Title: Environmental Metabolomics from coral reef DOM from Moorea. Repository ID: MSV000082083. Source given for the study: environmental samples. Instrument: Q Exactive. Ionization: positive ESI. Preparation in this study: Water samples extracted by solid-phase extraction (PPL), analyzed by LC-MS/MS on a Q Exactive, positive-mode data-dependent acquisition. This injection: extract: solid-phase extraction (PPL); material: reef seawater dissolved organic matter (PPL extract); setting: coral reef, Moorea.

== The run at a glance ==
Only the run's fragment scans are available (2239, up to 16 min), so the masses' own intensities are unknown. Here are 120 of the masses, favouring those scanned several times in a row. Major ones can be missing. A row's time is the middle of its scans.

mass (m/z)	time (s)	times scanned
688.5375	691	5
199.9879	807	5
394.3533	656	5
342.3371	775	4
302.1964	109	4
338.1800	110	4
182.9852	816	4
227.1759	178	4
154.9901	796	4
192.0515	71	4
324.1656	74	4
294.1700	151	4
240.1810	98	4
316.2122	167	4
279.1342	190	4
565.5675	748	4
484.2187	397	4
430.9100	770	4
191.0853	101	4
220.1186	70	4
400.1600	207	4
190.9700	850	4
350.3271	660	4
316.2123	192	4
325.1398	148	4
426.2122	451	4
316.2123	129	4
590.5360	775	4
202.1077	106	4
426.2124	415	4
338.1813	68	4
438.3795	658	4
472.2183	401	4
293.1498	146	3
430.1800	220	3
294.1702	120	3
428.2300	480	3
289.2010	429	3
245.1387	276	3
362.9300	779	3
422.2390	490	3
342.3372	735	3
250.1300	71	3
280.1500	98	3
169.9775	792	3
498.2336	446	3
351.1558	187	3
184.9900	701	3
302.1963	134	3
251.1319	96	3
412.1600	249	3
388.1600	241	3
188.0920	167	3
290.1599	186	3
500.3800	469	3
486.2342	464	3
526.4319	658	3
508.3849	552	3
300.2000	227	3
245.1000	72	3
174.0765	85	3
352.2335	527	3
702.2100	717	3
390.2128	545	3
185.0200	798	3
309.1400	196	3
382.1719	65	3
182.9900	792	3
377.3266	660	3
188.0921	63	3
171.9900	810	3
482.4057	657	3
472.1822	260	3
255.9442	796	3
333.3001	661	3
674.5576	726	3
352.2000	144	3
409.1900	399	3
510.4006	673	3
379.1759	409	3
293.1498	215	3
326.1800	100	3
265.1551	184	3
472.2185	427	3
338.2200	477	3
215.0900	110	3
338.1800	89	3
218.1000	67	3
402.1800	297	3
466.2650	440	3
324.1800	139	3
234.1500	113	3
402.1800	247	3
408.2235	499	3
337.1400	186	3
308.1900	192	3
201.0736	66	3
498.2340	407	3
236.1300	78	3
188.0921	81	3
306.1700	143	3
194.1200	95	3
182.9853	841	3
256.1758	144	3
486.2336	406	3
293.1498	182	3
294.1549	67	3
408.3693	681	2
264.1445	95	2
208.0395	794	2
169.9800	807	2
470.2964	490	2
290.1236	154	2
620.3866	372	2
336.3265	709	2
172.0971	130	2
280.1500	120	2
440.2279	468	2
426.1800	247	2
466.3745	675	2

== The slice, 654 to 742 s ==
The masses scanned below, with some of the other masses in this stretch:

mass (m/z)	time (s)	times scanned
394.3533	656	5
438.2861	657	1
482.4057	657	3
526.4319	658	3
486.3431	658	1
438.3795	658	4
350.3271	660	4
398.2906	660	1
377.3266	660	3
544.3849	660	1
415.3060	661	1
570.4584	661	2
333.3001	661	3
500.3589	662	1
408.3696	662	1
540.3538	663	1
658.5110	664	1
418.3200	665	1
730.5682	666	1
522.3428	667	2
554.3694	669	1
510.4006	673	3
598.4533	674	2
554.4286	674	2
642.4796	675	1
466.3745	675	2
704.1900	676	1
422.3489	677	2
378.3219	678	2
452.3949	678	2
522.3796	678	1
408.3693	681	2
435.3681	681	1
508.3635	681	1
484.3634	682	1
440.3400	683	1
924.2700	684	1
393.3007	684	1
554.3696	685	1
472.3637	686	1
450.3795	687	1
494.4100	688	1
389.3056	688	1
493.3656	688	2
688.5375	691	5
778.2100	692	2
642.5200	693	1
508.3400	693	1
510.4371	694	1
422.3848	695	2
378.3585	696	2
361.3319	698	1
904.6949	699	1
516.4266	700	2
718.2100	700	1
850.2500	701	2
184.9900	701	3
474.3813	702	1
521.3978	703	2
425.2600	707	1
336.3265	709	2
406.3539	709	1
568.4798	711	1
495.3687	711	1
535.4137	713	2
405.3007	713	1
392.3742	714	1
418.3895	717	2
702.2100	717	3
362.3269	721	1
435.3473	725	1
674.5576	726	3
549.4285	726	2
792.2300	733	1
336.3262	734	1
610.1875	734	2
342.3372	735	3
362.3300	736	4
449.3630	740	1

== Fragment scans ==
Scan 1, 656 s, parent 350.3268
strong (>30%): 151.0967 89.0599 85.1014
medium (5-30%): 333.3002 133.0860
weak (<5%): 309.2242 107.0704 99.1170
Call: [M+NH4]+ of C19H40O4; a weak lead is 2-[2-(2-tridecoxyethoxy)ethoxy]ethanol, CCCCCCCCCCCCCOCCOCCOCCO or something close to it. Estimated probability 0.57.
Peak formulas, by exact mass: 85.1014: C6H13+; 107.0704: C4H11O3+; 151.0967: C6H15O4+ (loss of C13H29N); 333.3002: C19H41O4+ (loss of NH3)

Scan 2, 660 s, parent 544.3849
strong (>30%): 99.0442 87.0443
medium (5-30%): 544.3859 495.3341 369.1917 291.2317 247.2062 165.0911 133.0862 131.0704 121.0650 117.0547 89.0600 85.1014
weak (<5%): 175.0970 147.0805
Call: [M+NH4]+ of C29H50O8; a weak lead is CCCCCCCCCc1ccc(OCCOCCOCCOCCOCCOCCC(=O)OC)cc1 or something close to it. Estimated probability 0.52. Likely class: Phenol ethers.
Ranked candidates for C29H50O8 [M+NH4]+: 0.16 CCCCCCCCCc1ccc(OCCOCCOCCOCCOCCOCCC(=O)OC)cc1; 0.84 other
Peak formulas, by exact mass: 85.1014: C6H13+; 87.0443: C4H7O2+; 99.0442: C5H7O2+; 117.0547: C5H9O3+; 121.0650: C8H9O+; 131.0704: C6H11O3+; 165.0911: C10H13O2+; 175.0970: C8H15O4+; 247.2062: C17H27O+; 291.2317: C19H31O2+; 495.3341: C28H47O7+; 544.3859: C29H54NO8+ precursor

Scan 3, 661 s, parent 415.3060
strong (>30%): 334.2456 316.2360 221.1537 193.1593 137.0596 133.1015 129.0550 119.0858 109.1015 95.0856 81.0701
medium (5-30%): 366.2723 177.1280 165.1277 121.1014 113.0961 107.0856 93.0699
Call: Likely formula C23H42O6 ([M+H]+, ion C23H43O6+). This scan alone may not settle the call. Estimated probability 0.78.
Peak formulas, by exact mass: 81.0701: C6H9+; 93.0699: C7H9+; 95.0856: C7H11+; 107.0856: C8H11+; 109.1015: C8H13+; 113.0961: C7H13O+; 119.0858: C9H11+; 121.1014: C9H13+; 129.0550: C6H9O3+; 133.1015: C10H13+; 137.0596: C8H9O2+; 165.1277: C11H17O+; 177.1280: C12H17O+; 193.1593: C13H21O+; 221.1537: C14H21O2+

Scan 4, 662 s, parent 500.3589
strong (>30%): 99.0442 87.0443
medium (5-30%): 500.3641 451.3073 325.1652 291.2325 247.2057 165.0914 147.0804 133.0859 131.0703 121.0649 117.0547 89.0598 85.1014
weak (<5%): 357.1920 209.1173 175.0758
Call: [M+NH4]+ of C27H46O7; a weak lead is CCCCCCCCCc1ccc(OCCOCCOCCOCCOCCC(=O)OC)cc1 or something close to it. Estimated probability 0.51.
Ranked candidates for C27H46O7 [M+NH4]+: 0.10 CCCCCCCCCc1ccc(OCCOCCOCCOCCOCCC(=O)OC)cc1; 0.90 other
Peak formulas, by exact mass: 85.1014: C6H13+; 87.0443: C4H7O2+; 99.0442: C5H7O2+; 117.0547: C5H9O3+; 121.0649: C8H9O+; 131.0703: C6H11O3+; 147.0804: C10H11O+; 165.0914: C10H13O2+; 175.0758: C11H11O2+; 247.2057: C17H27O+; 291.2325: C19H31O2+; 451.3073: C26H43O6+; 500.3641: C27H50NO7+ precursor

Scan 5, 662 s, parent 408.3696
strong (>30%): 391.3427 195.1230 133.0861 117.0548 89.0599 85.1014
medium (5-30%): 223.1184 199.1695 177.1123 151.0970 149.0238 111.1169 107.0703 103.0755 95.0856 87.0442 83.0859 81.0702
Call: Precursor loses NH3 to 391.3427. Small ions: 151.0970 C6H15O4+, 133.0861 C6H13O3+, 117.0548 C5H9O3+, 111.1169 C8H15+, 107.0703 C4H11O3+, 103.0755 C5H11O2+, 95.0856 C7H11+, 89.0599 C4H9O2+, 87.0442 C4H7O2+, 85.1014 C6H13+, 83.0859 C6H11+, 81.0702 C6H9+. No formula scored well. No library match.

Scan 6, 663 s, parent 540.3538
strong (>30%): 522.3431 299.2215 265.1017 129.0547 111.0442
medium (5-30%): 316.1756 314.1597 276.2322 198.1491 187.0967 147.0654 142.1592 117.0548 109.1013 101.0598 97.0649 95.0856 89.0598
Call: [M+H]+ of C29H49NO8; a weak lead is Methyl tumonoate B, CCCCCCCC=C(C)C(O)C(C)C(=O)N1CCCC1C(=O)OC(C(=O)OC(C)C(=O)OC)C(C)CC or something close to it. Estimated probability 0.51.
Ranked candidates for C29H49NO8 [M+H]+: 0.11 Methyl tumonoate B, CCCCCCCC=C(C)C(O)C(C)C(=O)N1CCCC1C(=O)OC(C(=O)OC(C)C(=O)OC)C(C)CC; 0.89 other
Peak formulas, by exact mass: 95.0856: C7H11+; 97.0649: C6H9O+; 101.0598: C5H9O2+; 109.1013: C8H13+; 111.0442: C6H7O2+; 117.0548: C5H9O3+; 129.0547: C6H9O3+; 142.1592: C9H20N+; 147.0654: C6H11O4+; 187.0967: C9H15O4+; 198.1491: C11H20NO2+; 265.1017: C21H13+; 276.2322: C18H30NO+; 299.2215: C17H31O4+; 314.1597: C15H24NO6+; 316.1756: C15H26NO6+; 522.3431: C29H48NO7+ (loss of H2O)

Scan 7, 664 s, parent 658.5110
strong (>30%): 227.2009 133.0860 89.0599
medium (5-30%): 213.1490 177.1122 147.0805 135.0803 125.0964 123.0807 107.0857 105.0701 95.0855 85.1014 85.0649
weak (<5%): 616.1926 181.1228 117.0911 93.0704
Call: [M+NH4]+ of C33H68O11; a weak lead is C13-Alcohol-10-ethoxylate, CCCCCCCCCCCCCOCCOCCOCCOCCOCCOCCOCCOCCOCCOCCO or something close to it. Estimated probability 0.52. Likely class: Organooxygen compounds.
Ranked candidates for C33H68O11 [M+NH4]+: 0.43 C13-Alcohol-10-ethoxylate, CCCCCCCCCCCCCOCCOCCOCCOCCOCCOCCOCCOCCOCCOCCO; 0.05 CC(C)CCCCCCCCCCOCCOCCOCCOCCOCCOCCOCCOCCOCCOCCO; 0.52 other
Peak formulas, by exact mass: 85.0649: C5H9O+; 85.1014: C6H13+; 89.0599: C4H9O2+; 93.0704: C7H9+; 95.0855: C7H11+; 105.0701: C8H9+; 107.0857: C8H11+; 117.0911: C6H13O2+; 123.0807: C8H11O+; 125.0964: C8H13O+; 133.0860: C6H13O3+; 135.0803: C9H11O+; 147.0805: C10H11O+; 177.1122: C8H17O4+; 181.1228: C11H17O2+; 213.1490: C12H21O3+; 227.2009: C14H27O2+

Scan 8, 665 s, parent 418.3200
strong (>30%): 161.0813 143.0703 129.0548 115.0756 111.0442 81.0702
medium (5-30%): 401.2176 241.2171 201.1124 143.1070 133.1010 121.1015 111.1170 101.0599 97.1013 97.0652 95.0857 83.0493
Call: Small ions: 161.0813 C7H13O4+, 143.1070 C8H15O2+, 143.0703 C7H11O3+, 133.1010 C10H13+, 129.0548 C6H9O3+, 121.1015 C9H13+, 115.0756 C6H11O2+, 111.1170 C8H15+, 111.0442 C6H7O2+, 101.0599 C5H9O2+, 97.1013 C7H13+, 97.0652 C6H9O+, 95.0857 C7H11+, 83.0493 C5H7O+, 81.0702 C6H9+. No formula scored well. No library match.

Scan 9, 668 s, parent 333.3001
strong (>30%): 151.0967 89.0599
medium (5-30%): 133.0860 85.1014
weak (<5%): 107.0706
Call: Appears at about the same time as scan 1, and together they fit one molecule, C19H40O4, as [M+NH4]+ there and [M+H]+ here. So this ion is probably C19H41O4+.
Peak formulas, by exact mass: 85.1014: C6H13+; 107.0706: C4H11O3+; 151.0967: C6H15O4+ (loss of C13H26)

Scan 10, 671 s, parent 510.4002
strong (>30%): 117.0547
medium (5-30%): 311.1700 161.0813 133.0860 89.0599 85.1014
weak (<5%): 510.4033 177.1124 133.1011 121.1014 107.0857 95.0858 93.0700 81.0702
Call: Likely formula C26H52O8 ([M+NH4]+, ion C26H56NO8+). Estimated probability 0.96. Likely class: Carboxylic acids and derivatives.
Ranked candidates for C26H52O8 [M+NH4]+: 0.52 CCCCCCCCCCCCCOCCOCCOCCOCCOCCOCC(=O)OC; 0.48 other
Peak formulas, by exact mass: 81.0702: C6H9+; 85.1014: C6H13+; 89.0599: C4H9O2+; 93.0700: C7H9+; 107.0857: C8H11+; 117.0547: C5H9O3+; 133.0860: C6H13O3+; 161.0813: C7H13O4+; 177.1124: C8H17O4+; 311.1700: C13H27O8+ (loss of C13H29N); 510.4033: C26H56NO8+ precursor

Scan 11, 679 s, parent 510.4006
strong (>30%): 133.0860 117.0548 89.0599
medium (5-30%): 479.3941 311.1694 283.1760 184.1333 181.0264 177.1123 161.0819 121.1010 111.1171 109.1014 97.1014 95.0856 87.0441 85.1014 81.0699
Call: Likely formula C26H52O8 ([M+NH4]+, ion C26H56NO8+). Estimated probability 0.93. Likely class: Carboxylic acids and derivatives.
Ranked candidates for C26H52O8 [M+NH4]+: 0.52 CCCCCCCCCCCCCOCCOCCOCCOCCOCCOCC(=O)OC; 0.48 other
Peak formulas, by exact mass: 81.0699: C6H9+; 85.1014: C6H13+; 87.0441: C4H7O2+; 89.0599: C4H9O2+; 95.0856: C7H11+; 97.1014: C7H13+; 109.1014: C8H13+; 111.1171: C8H15+; 117.0548: C5H9O3+; 121.1010: C9H13+; 133.0860: C6H13O3+; 161.0819: C7H13O4+; 177.1123: C8H17O4+; 184.1333: C10H18NO2+; 283.1760: C12H27O7+; 311.1694: C13H27O8+ (loss of C13H29N)

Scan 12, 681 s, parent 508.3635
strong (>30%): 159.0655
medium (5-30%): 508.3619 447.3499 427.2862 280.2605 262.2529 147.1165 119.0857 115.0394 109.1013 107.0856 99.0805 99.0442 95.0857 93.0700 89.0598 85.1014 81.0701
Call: Ion formula probably C29H50NO6+. Estimated probability 0.57.
Peak formulas, by exact mass: 81.0701: C6H9+; 85.1014: C6H13+; 93.0700: C7H9+; 95.0857: C7H11+; 99.0442: C5H7O2+; 99.0805: C6H11O+; 107.0856: C8H11+; 109.1013: C8H13+; 115.0394: C5H7O3+; 119.0857: C9H11+; 147.1165: C11H15+; 159.0655: C7H11O4+; 262.2529: C18H32N+; 427.2862: C27H39O4+; 508.3619: C29H50NO6+ precursor

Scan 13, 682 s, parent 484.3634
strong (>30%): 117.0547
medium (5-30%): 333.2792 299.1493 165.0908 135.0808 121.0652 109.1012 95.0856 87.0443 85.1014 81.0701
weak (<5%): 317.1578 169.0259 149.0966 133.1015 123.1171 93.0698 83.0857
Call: Likely formula C27H46O6 ([M+NH4]+, ion C27H50NO6+). Estimated probability 0.93. Likely class: Phenol ethers.
Peak formulas, by exact mass: 81.0701: C6H9+; 85.1014: C6H13+; 87.0443: C4H7O2+; 95.0856: C7H11+; 109.1012: C8H13+; 117.0547: C5H9O3+; 121.0652: C8H9O+; 135.0808: C9H11O+; 165.0908: C10H13O2+; 299.1493: C15H23O6+ (loss of C12H27N); 333.2792: C22H37O2+ (loss of C5H13NO4)

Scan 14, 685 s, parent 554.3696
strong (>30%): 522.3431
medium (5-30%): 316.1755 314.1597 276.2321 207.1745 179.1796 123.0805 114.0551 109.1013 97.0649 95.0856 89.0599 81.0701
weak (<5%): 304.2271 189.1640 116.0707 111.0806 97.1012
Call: Likely formula C30H51NO8 ([M+H]+, ion C30H52NO8+). Estimated probability 0.90. Likely class: Peptidomimetics.
Peak formulas, by exact mass: 81.0701: C6H9+; 95.0856: C7H11+; 97.0649: C6H9O+; 97.1012: C7H13+; 109.1013: C8H13+; 111.0806: C7H11O+; 114.0551: C5H8NO2+; 116.0707: C5H10NO2+; 123.0805: C8H11O+; 179.1796: C13H23+; 189.1640: C14H21+; 207.1745: C14H23O+; 276.2321: C18H30NO+; 304.2271: C19H30NO2+; 314.1597: C15H24NO6+; 316.1755: C15H26NO6+; 522.3431: C29H48NO7+ (loss of CH4O)

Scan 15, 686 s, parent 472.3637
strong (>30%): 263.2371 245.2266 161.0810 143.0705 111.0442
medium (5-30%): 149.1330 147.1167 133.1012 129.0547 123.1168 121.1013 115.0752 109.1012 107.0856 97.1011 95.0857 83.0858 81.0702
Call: Composition C26H50NO6+; not identified further. Estimated probability 1.00. Likely class: Fatty Acyls.
Peak formulas, by exact mass: 81.0702: C6H9+; 83.0858: C6H11+; 95.0857: C7H11+; 97.1011: C7H13+; 107.0856: C8H11+; 109.1012: C8H13+; 111.0442: C6H7O2+; 115.0752: C6H11O2+; 121.1013: C9H13+; 123.1168: C9H15+; 129.0547: C6H9O3+; 133.1012: C10H13+; 143.0705: C7H11O3+; 147.1167: C11H15+; 149.1330: C11H17+; 161.0810: C7H13O4+; 245.2266: C18H29+; 263.2371: C18H31O+

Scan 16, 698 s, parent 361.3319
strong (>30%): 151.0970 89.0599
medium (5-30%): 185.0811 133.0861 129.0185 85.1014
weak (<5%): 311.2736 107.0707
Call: Likely 2-[2-(2-pentadecoxyethoxy)ethoxy]ethanol, CCCCCCCCCCCCCCCOCCOCCOCCO or a close isomer (C21H44O4, [M+H]+). Estimated probability 0.73. Likely class: Organooxygen compounds.
Peak formulas, by exact mass: 85.1014: C6H13+; 151.0970: C6H15O4+

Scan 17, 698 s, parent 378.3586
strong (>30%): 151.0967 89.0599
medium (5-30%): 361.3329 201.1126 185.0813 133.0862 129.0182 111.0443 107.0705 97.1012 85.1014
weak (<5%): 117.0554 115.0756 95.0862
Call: Elutes with scan 16, and together they fit one molecule, C21H44O4, as [M+H]+ there and [M+NH4]+ here. So this ion is probably C21H48NO4+.
Ranked candidates for C21H44O4 [M+NH4]+: 0.46 2-[2-(2-pentadecoxyethoxy)ethoxy]ethanol, CCCCCCCCCCCCCCCOCCOCCOCCO; 0.54 other
Peak formulas, by exact mass: 85.1014: C6H13+; 97.1012: C7H13+; 107.0705: C4H11O3+; 151.0967: C6H15O4+; 361.3329: C21H45O4+ (loss of NH3)

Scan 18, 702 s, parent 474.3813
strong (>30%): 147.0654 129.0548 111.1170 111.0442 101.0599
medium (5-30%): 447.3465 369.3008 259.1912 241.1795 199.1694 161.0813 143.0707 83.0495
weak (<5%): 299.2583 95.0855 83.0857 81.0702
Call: Likely formula C26H48O6 ([M+NH4]+, ion C26H52NO6+). Estimated probability 0.83. Likely class: Fatty Acyls.
Peak formulas, by exact mass: 83.0495: C5H7O+; 83.0857: C6H11+; 101.0599: C5H9O2+; 111.0442: C6H7O2+; 111.1170: C8H15+; 129.0548: C6H9O3+; 143.0707: C7H11O3+; 147.0654: C6H11O4+; 161.0813: C7H13O4+; 199.1694: C12H23O2+; 241.1795: C14H25O3+; 259.1912: C14H27O4+; 369.3008: C22H41O4+ (loss of C4H11NO2)

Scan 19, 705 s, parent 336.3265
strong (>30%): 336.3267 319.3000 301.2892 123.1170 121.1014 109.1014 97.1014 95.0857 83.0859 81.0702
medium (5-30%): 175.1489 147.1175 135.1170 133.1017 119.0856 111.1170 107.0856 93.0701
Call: Likely formula C22H41NO ([M+H]+, ion C22H42NO+). Estimated probability 0.95.
Peak formulas, by exact mass: 81.0702: C6H9+; 83.0859: C6H11+; 93.0701: C7H9+; 95.0857: C7H11+; 97.1014: C7H13+; 107.0856: C8H11+; 109.1014: C8H13+; 111.1170: C8H15+; 119.0856: C9H11+; 121.1014: C9H13+; 123.1170: C9H15+; 133.1017: C10H13+; 135.1170: C10H15+; 147.1175: C11H15+; 175.1489: C13H19+; 301.2892: C22H37+ (loss of H2O + NH3); 319.3000: C22H39O+ (loss of NH3); 336.3267: C22H42NO+ precursor

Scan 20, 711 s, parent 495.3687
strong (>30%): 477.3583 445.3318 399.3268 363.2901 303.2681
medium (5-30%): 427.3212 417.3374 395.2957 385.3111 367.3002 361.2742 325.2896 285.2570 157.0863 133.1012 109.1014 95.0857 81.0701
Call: Likely formula C29H50O6 ([M+H]+, ion C29H51O6+). Estimated probability 0.95.
Peak formulas, by exact mass: 81.0701: C6H9+; 95.0857: C7H11+; 109.1014: C8H13+; 133.1012: C10H13+; 157.0863: C8H13O3+; 285.2570: C21H33+; 303.2681: C21H35O+ (loss of C8H16O5); 361.2742: C23H37O3+ (loss of C6H14O3); 363.2901: C23H39O3+ (loss of C6H12O3); 367.3002: C26H39O+; 385.3111: C26H41O2+; 395.2957: C27H39O2+; 399.3268: C27H43O2+; 417.3374: C27H45O3+ (loss of C2H6O3); 427.3212: C28H43O3+; 445.3318: C28H45O4+; 477.3583: C29H49O5+ (loss of H2O)

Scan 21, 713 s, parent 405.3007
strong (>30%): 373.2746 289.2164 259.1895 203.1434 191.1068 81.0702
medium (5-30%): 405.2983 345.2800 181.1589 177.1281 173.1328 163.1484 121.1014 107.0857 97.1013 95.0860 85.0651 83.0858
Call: Likely formula C25H40O4 ([M+H]+, ion C25H41O4+). Estimated probability 0.90.
Peak formulas, by exact mass: 81.0702: C6H9+; 83.0858: C6H11+; 85.0651: C5H9O+; 95.0860: C7H11+; 97.1013: C7H13+; 107.0857: C8H11+; 121.1014: C9H13+; 163.1484: C12H19+; 173.1328: C13H17+; 177.1281: C12H17O+; 181.1589: C12H21O+; 191.1068: C12H15O2+; 203.1434: C14H19O+; 289.2164: C19H29O2+ (loss of C6H12O2); 345.2800: C23H37O2+ (loss of C2H4O2); 373.2746: C24H37O3+ (loss of CH4O); 405.2983: C25H41O4+ precursor

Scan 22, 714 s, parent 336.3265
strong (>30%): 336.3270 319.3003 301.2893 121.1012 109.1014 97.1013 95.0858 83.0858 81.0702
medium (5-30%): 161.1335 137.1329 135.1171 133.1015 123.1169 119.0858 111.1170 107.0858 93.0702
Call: Composition C22H42NO+; not identified further. Estimated probability 0.99.
Peak formulas, by exact mass: 81.0702: C6H9+; 83.0858: C6H11+; 93.0702: C7H9+; 95.0858: C7H11+; 97.1013: C7H13+; 107.0858: C8H11+; 109.1014: C8H13+; 111.1170: C8H15+; 119.0858: C9H11+; 121.1012: C9H13+; 123.1169: C9H15+; 133.1015: C10H13+; 135.1171: C10H15+; 137.1329: C10H17+ (loss of C12H25NO); 161.1335: C12H17+; 301.2893: C22H37+ (loss of H2O + NH3); 319.3003: C22H39O+ (loss of NH3); 336.3270: C22H42NO+ precursor

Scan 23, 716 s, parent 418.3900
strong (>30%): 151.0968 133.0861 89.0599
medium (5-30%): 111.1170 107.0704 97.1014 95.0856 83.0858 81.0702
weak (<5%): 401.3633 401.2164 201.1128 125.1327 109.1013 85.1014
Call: Likely formula C24H48O4 ([M+NH4]+, ion C24H52NO4+). Estimated probability 0.98. Likely class: Organooxygen compounds.
Ranked candidates for C24H48O4 [M+NH4]+: 0.44 2-[2-[2-[(Z)-octadec-9-enoxy]ethoxy]ethoxy]ethanol, CCCCCCCCC=CCCCCCCCCOCCOCCOCCO; 0.56 other
Peak formulas, by exact mass: 81.0702: C6H9+; 83.0858: C6H11+; 85.1014: C6H13+; 95.0856: C7H11+; 97.1014: C7H13+; 107.0704: C4H11O3+; 111.1170: C8H15+; 151.0968: C6H15O4+; 401.3633: C24H49O4+ (loss of NH3)

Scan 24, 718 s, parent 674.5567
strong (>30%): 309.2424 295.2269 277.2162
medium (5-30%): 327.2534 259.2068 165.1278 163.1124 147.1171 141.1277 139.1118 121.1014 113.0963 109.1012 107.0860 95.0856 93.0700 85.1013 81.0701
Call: Composition C38H76NO8+; not identified further. Estimated probability 0.97.
Peak formulas, by exact mass: 81.0701: C6H9+; 85.1013: C6H13+; 93.0700: C7H9+; 95.0856: C7H11+; 107.0860: C8H11+; 109.1012: C8H13+; 113.0963: C7H13O+; 121.1014: C9H13+; 139.1118: C9H15O+; 141.1277: C9H17O+; 147.1171: C11H15+; 163.1124: C11H15O+; 165.1278: C11H17O+; 259.2068: C18H27O+; 277.2162: C18H29O2+; 295.2269: C18H31O3+; 309.2424: C19H33O3+; 327.2534: C19H35O4+

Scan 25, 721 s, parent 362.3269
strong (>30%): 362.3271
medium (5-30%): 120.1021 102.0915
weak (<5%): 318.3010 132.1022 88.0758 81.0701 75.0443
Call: Composition C20H44NO4+; not identified further. Estimated probability 1.00.
Peak formulas, by exact mass: 75.0443: C3H7O2+; 88.0758: C4H10NO+; 102.0915: C5H12NO+; 120.1021: C5H14NO2+; 132.1022: C6H14NO2+; 318.3010: C18H40NO3+ (loss of C2H4O); 362.3271: C20H44NO4+ precursor

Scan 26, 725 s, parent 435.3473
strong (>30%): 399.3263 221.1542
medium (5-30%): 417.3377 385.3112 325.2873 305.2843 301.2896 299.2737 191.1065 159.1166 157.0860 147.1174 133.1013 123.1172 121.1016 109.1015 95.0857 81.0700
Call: Composition C27H47O4+; not identified further. Estimated probability 1.00.
Peak formulas, by exact mass: 81.0700: C6H9+; 95.0857: C7H11+; 109.1015: C8H13+; 121.1016: C9H13+; 123.1172: C9H15+; 133.1013: C10H13+; 147.1174: C11H15+; 157.0860: C8H13O3+; 159.1166: C12H15+; 191.1065: C12H15O2+; 221.1542: C14H21O2+; 299.2737: C22H35+ (loss of C5H12O4); 301.2896: C22H37+ (loss of C5H10O4); 305.2843: C21H37O+ (loss of C6H10O3); 385.3112: C26H41O2+; 399.3263: C27H43O2+ (loss of 2 H2O); 417.3377: C27H45O3+ (loss of H2O)

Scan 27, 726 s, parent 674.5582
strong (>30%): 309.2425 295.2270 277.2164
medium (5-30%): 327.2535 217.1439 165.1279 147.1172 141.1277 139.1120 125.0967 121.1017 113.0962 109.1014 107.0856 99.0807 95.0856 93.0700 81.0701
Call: Likely formula C38H72O8 ([M+NH4]+, ion C38H76NO8+). Estimated probability 0.97.
Peak formulas, by exact mass: 81.0701: C6H9+; 93.0700: C7H9+; 95.0856: C7H11+; 99.0807: C6H11O+; 107.0856: C8H11+; 109.1014: C8H13+; 113.0962: C7H13O+; 121.1017: C9H13+; 125.0967: C8H13O+; 139.1120: C9H15O+; 141.1277: C9H17O+; 147.1172: C11H15+; 165.1279: C11H17O+; 217.1439: C11H21O4+; 277.2164: C18H29O2+; 295.2270: C18H31O3+; 309.2425: C19H33O3+; 327.2535: C19H35O4+

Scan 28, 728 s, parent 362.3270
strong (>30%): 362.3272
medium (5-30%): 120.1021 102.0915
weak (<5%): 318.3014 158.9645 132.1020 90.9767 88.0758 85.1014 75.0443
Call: Composition C20H44NO4+; not identified further. Estimated probability 1.00. Likely class: Organonitrogen compounds.
Peak formulas, by exact mass: 75.0443: C3H7O2+; 85.1014: C6H13+; 88.0758: C4H10NO+; 102.0915: C5H12NO+; 120.1021: C5H14NO2+; 132.1020: C6H14NO2+; 318.3014: C18H40NO3+ (loss of C2H4O); 362.3272: C20H44NO4+ precursor

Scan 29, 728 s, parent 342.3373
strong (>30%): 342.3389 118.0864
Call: Composition C21H44NO2+; not identified further. Estimated probability 0.99.
Peak formulas, by exact mass: 118.0864: C5H12NO2+; 342.3389: C21H44NO2+ precursor

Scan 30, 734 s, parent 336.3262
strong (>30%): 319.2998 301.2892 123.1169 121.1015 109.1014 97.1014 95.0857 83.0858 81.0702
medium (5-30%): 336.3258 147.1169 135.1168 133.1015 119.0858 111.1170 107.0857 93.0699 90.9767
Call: Likely formula C22H41NO ([M+H]+, ion C22H42NO+). Estimated probability 0.95.
Peak formulas, by exact mass: 81.0702: C6H9+; 83.0858: C6H11+; 93.0699: C7H9+; 95.0857: C7H11+; 97.1014: C7H13+; 107.0857: C8H11+; 109.1014: C8H13+; 111.1170: C8H15+; 119.0858: C9H11+; 121.1015: C9H13+; 123.1169: C9H15+; 133.1015: C10H13+; 135.1168: C10H15+; 147.1169: C11H15+; 301.2892: C22H37+ (loss of H2O + NH3); 319.2998: C22H39O+ (loss of NH3); 336.3258: C22H42NO+ precursor

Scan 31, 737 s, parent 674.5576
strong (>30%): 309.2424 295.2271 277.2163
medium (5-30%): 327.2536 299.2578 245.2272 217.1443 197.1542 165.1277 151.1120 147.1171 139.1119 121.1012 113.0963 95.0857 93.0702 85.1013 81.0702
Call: Composition C38H76NO8+; not identified further. Estimated probability 0.97.
Peak formulas, by exact mass: 81.0702: C6H9+; 85.1013: C6H13+; 93.0702: C7H9+; 95.0857: C7H11+; 113.0963: C7H13O+; 121.1012: C9H13+; 139.1119: C9H15O+; 147.1171: C11H15+; 151.1120: C10H15O+; 165.1277: C11H17O+; 197.1542: C12H21O2+; 217.1443: C11H21O4+; 245.2272: C18H29+; 277.2163: C18H29O2+; 295.2271: C18H31O3+; 299.2578: C18H35O3+; 309.2424: C19H33O3+; 327.2536: C19H35O4+

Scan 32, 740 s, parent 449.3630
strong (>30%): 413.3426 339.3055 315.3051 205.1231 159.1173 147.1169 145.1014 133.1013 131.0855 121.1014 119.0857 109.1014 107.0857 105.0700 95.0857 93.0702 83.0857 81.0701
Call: Composition C28H49O4+; not identified further. Estimated probability 0.99.
Peak formulas, by exact mass: 81.0701: C6H9+; 83.0857: C6H11+; 93.0702: C7H9+; 95.0857: C7H11+; 105.0700: C8H9+; 107.0857: C8H11+; 109.1014: C8H13+; 119.0857: C9H11+; 121.1014: C9H13+; 131.0855: C10H11+; 133.1013: C10H13+; 145.1014: C11H13+; 147.1169: C11H15+; 159.1173: C12H15+; 205.1231: C13H17O2+; 315.3051: C23H39+ (loss of C5H10O4); 339.3055: C25H39+; 413.3426: C28H45O2+ (loss of 2 H2O)

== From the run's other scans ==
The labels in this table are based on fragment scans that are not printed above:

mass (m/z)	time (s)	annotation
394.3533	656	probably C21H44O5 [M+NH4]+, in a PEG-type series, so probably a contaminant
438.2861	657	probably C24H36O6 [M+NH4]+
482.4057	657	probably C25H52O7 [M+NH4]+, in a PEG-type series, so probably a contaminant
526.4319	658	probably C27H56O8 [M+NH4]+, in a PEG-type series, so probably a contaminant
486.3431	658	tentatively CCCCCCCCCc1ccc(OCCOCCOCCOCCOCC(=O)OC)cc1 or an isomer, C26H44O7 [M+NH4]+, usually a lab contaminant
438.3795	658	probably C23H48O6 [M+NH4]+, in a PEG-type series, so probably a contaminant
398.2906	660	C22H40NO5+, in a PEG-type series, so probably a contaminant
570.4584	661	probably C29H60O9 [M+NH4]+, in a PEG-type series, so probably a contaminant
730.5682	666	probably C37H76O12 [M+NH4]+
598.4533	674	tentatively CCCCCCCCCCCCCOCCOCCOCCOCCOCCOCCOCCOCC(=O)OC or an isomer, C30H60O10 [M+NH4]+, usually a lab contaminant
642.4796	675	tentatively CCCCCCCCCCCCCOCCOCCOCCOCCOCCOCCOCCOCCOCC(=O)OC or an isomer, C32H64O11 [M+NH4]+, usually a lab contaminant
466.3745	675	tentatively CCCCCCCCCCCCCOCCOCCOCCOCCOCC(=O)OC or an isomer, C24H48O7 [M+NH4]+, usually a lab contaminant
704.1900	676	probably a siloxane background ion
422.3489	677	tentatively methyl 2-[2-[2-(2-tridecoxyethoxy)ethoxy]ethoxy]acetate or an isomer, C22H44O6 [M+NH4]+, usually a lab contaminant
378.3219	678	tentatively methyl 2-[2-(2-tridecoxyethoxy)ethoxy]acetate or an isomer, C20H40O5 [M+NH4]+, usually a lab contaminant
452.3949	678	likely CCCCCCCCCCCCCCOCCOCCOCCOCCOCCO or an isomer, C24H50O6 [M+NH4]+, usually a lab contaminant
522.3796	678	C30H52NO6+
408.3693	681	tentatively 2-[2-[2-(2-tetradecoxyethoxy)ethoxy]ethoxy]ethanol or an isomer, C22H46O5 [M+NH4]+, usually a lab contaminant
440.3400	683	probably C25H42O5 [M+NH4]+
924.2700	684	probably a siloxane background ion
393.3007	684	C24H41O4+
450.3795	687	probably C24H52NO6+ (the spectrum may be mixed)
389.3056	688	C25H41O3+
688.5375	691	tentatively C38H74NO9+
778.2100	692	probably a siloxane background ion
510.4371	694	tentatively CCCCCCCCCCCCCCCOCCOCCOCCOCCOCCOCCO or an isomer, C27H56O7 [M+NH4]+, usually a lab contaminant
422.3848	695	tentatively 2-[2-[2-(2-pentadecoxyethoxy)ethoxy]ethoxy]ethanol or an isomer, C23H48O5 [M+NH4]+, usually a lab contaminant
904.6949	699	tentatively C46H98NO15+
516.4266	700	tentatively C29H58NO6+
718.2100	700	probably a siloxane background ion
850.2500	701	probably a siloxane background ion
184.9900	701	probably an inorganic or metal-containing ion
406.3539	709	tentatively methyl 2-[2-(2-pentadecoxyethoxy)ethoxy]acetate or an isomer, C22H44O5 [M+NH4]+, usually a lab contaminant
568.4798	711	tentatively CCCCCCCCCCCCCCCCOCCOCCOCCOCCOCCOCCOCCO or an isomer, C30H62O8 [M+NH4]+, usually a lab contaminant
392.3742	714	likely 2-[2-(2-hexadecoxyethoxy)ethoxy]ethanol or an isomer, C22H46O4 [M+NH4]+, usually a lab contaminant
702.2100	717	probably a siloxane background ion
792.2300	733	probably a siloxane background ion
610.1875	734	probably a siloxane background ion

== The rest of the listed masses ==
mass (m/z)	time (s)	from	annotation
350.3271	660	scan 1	tentatively 2-[2-(2-tridecoxyethoxy)ethoxy]ethanol or an isomer, C19H40O4 [M+NH4]+, usually a lab contaminant
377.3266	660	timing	probably [M+H]+ of the molecule that gives 394.3533 (C21H44O5), in a PEG-type series, so probably a contaminant
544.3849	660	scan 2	tentatively CCCCCCCCCc1ccc(OCCOCCOCCOCCOCCOCCC(=O)OC)cc1 or an isomer, C29H50O8 [M+NH4]+, usually a lab contaminant
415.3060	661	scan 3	probably C23H42O6 [M+H]+
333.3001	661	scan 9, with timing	probably [M+H]+ of the molecule that gives 350.3271 (tentatively 2-[2-(2-tridecoxyethoxy)ethoxy]ethanol or an isomer), usually a lab contaminant
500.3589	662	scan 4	tentatively CCCCCCCCCc1ccc(OCCOCCOCCOCCOCCC(=O)OC)cc1 or an isomer, C27H46O7 [M+NH4]+, usually a lab contaminant
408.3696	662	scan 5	unknown
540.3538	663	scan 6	tentatively Methyl tumonoate B or an isomer, C29H49NO8 [M+H]+
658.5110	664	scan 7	tentatively C13-Alcohol-10-ethoxylate or an isomer, C33H68O11 [M+NH4]+, usually a lab contaminant
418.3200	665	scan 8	unknown
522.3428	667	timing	probably [M+H-H2O]+ of the molecule that gives 540.3538 (tentatively Methyl tumonoate B or an isomer)
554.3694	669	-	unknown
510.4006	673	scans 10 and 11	probably C26H52O8 [M+NH4]+, in a PEG-type series, so probably a contaminant
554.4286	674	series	likely an ethoxylated polymer, in a series with steps of C2H4O
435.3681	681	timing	probably [M+H]+ of the molecule that gives 452.3949 (likely CCCCCCCCCCCCCCOCCOCCOCCOCCOCCO or an isomer), usually a lab contaminant
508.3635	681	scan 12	tentatively C29H50NO6+
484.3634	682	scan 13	probably C27H46O6 [M+NH4]+
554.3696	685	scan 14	probably C30H51NO8 [M+H]+
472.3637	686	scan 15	C26H50NO6+
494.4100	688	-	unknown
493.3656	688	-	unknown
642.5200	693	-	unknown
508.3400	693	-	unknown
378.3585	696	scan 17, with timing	probably [M+NH4]+ of the molecule that gives 361.3319 (likely 2-[2-(2-pentadecoxyethoxy)ethoxy]ethanol or an isomer), usually a lab contaminant
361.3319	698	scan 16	likely 2-[2-(2-pentadecoxyethoxy)ethoxy]ethanol or an isomer, C21H44O4 [M+H]+, usually a lab contaminant
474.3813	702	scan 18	probably C26H48O6 [M+NH4]+
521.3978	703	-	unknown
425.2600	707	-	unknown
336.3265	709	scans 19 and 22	probably C22H41NO [M+H]+
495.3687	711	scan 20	probably C29H50O6 [M+H]+
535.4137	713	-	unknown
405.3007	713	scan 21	probably C25H40O4 [M+H]+
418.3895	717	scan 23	probably C24H48O4 [M+NH4]+
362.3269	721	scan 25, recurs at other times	C20H44NO4+ (perhaps background, or a peak's tail)
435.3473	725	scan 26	C27H47O4+
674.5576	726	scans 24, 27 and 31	probably C38H72O8 [M+NH4]+
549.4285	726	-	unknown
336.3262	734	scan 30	probably C22H41NO [M+H]+
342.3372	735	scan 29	C21H44NO2+
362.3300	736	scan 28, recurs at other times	C20H44NO4+ (perhaps background, or a peak's tail)
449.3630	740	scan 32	C28H49O4+

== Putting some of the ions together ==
- At 656 s, 2 masses probably come from one molecule, C21H44O5, in a PEG-type series, so probably a contaminant: 394.3533 [M+NH4]+ and 377.3266 [M+H]+.
- At 660 s, 2 masses probably come from one molecule, tentatively 2-[2-(2-tridecoxyethoxy)ethoxy]ethanol or an isomer (C19H40O4), usually a lab contaminant: 350.3271 [M+NH4]+ and 333.3001 [M+H]+.
- At 663 s, 2 masses probably come from one molecule, tentatively Methyl tumonoate B or an isomer (C29H49NO8): 540.3538 [M+H]+ and 522.3428 [M+H-H2O]+.
- At 678 s, 2 masses probably come from one molecule, likely CCCCCCCCCCCCCCOCCOCCOCCOCCOCCO or an isomer (C24H50O6), usually a lab contaminant: 452.3949 [M+NH4]+ and 435.3681 [M+H]+.
- At 698 s, 2 masses probably come from one molecule, likely 2-[2-(2-pentadecoxyethoxy)ethoxy]ethanol or an isomer (C21H44O4), usually a lab contaminant: 361.3319 [M+H]+ and 378.3585 [M+NH4]+.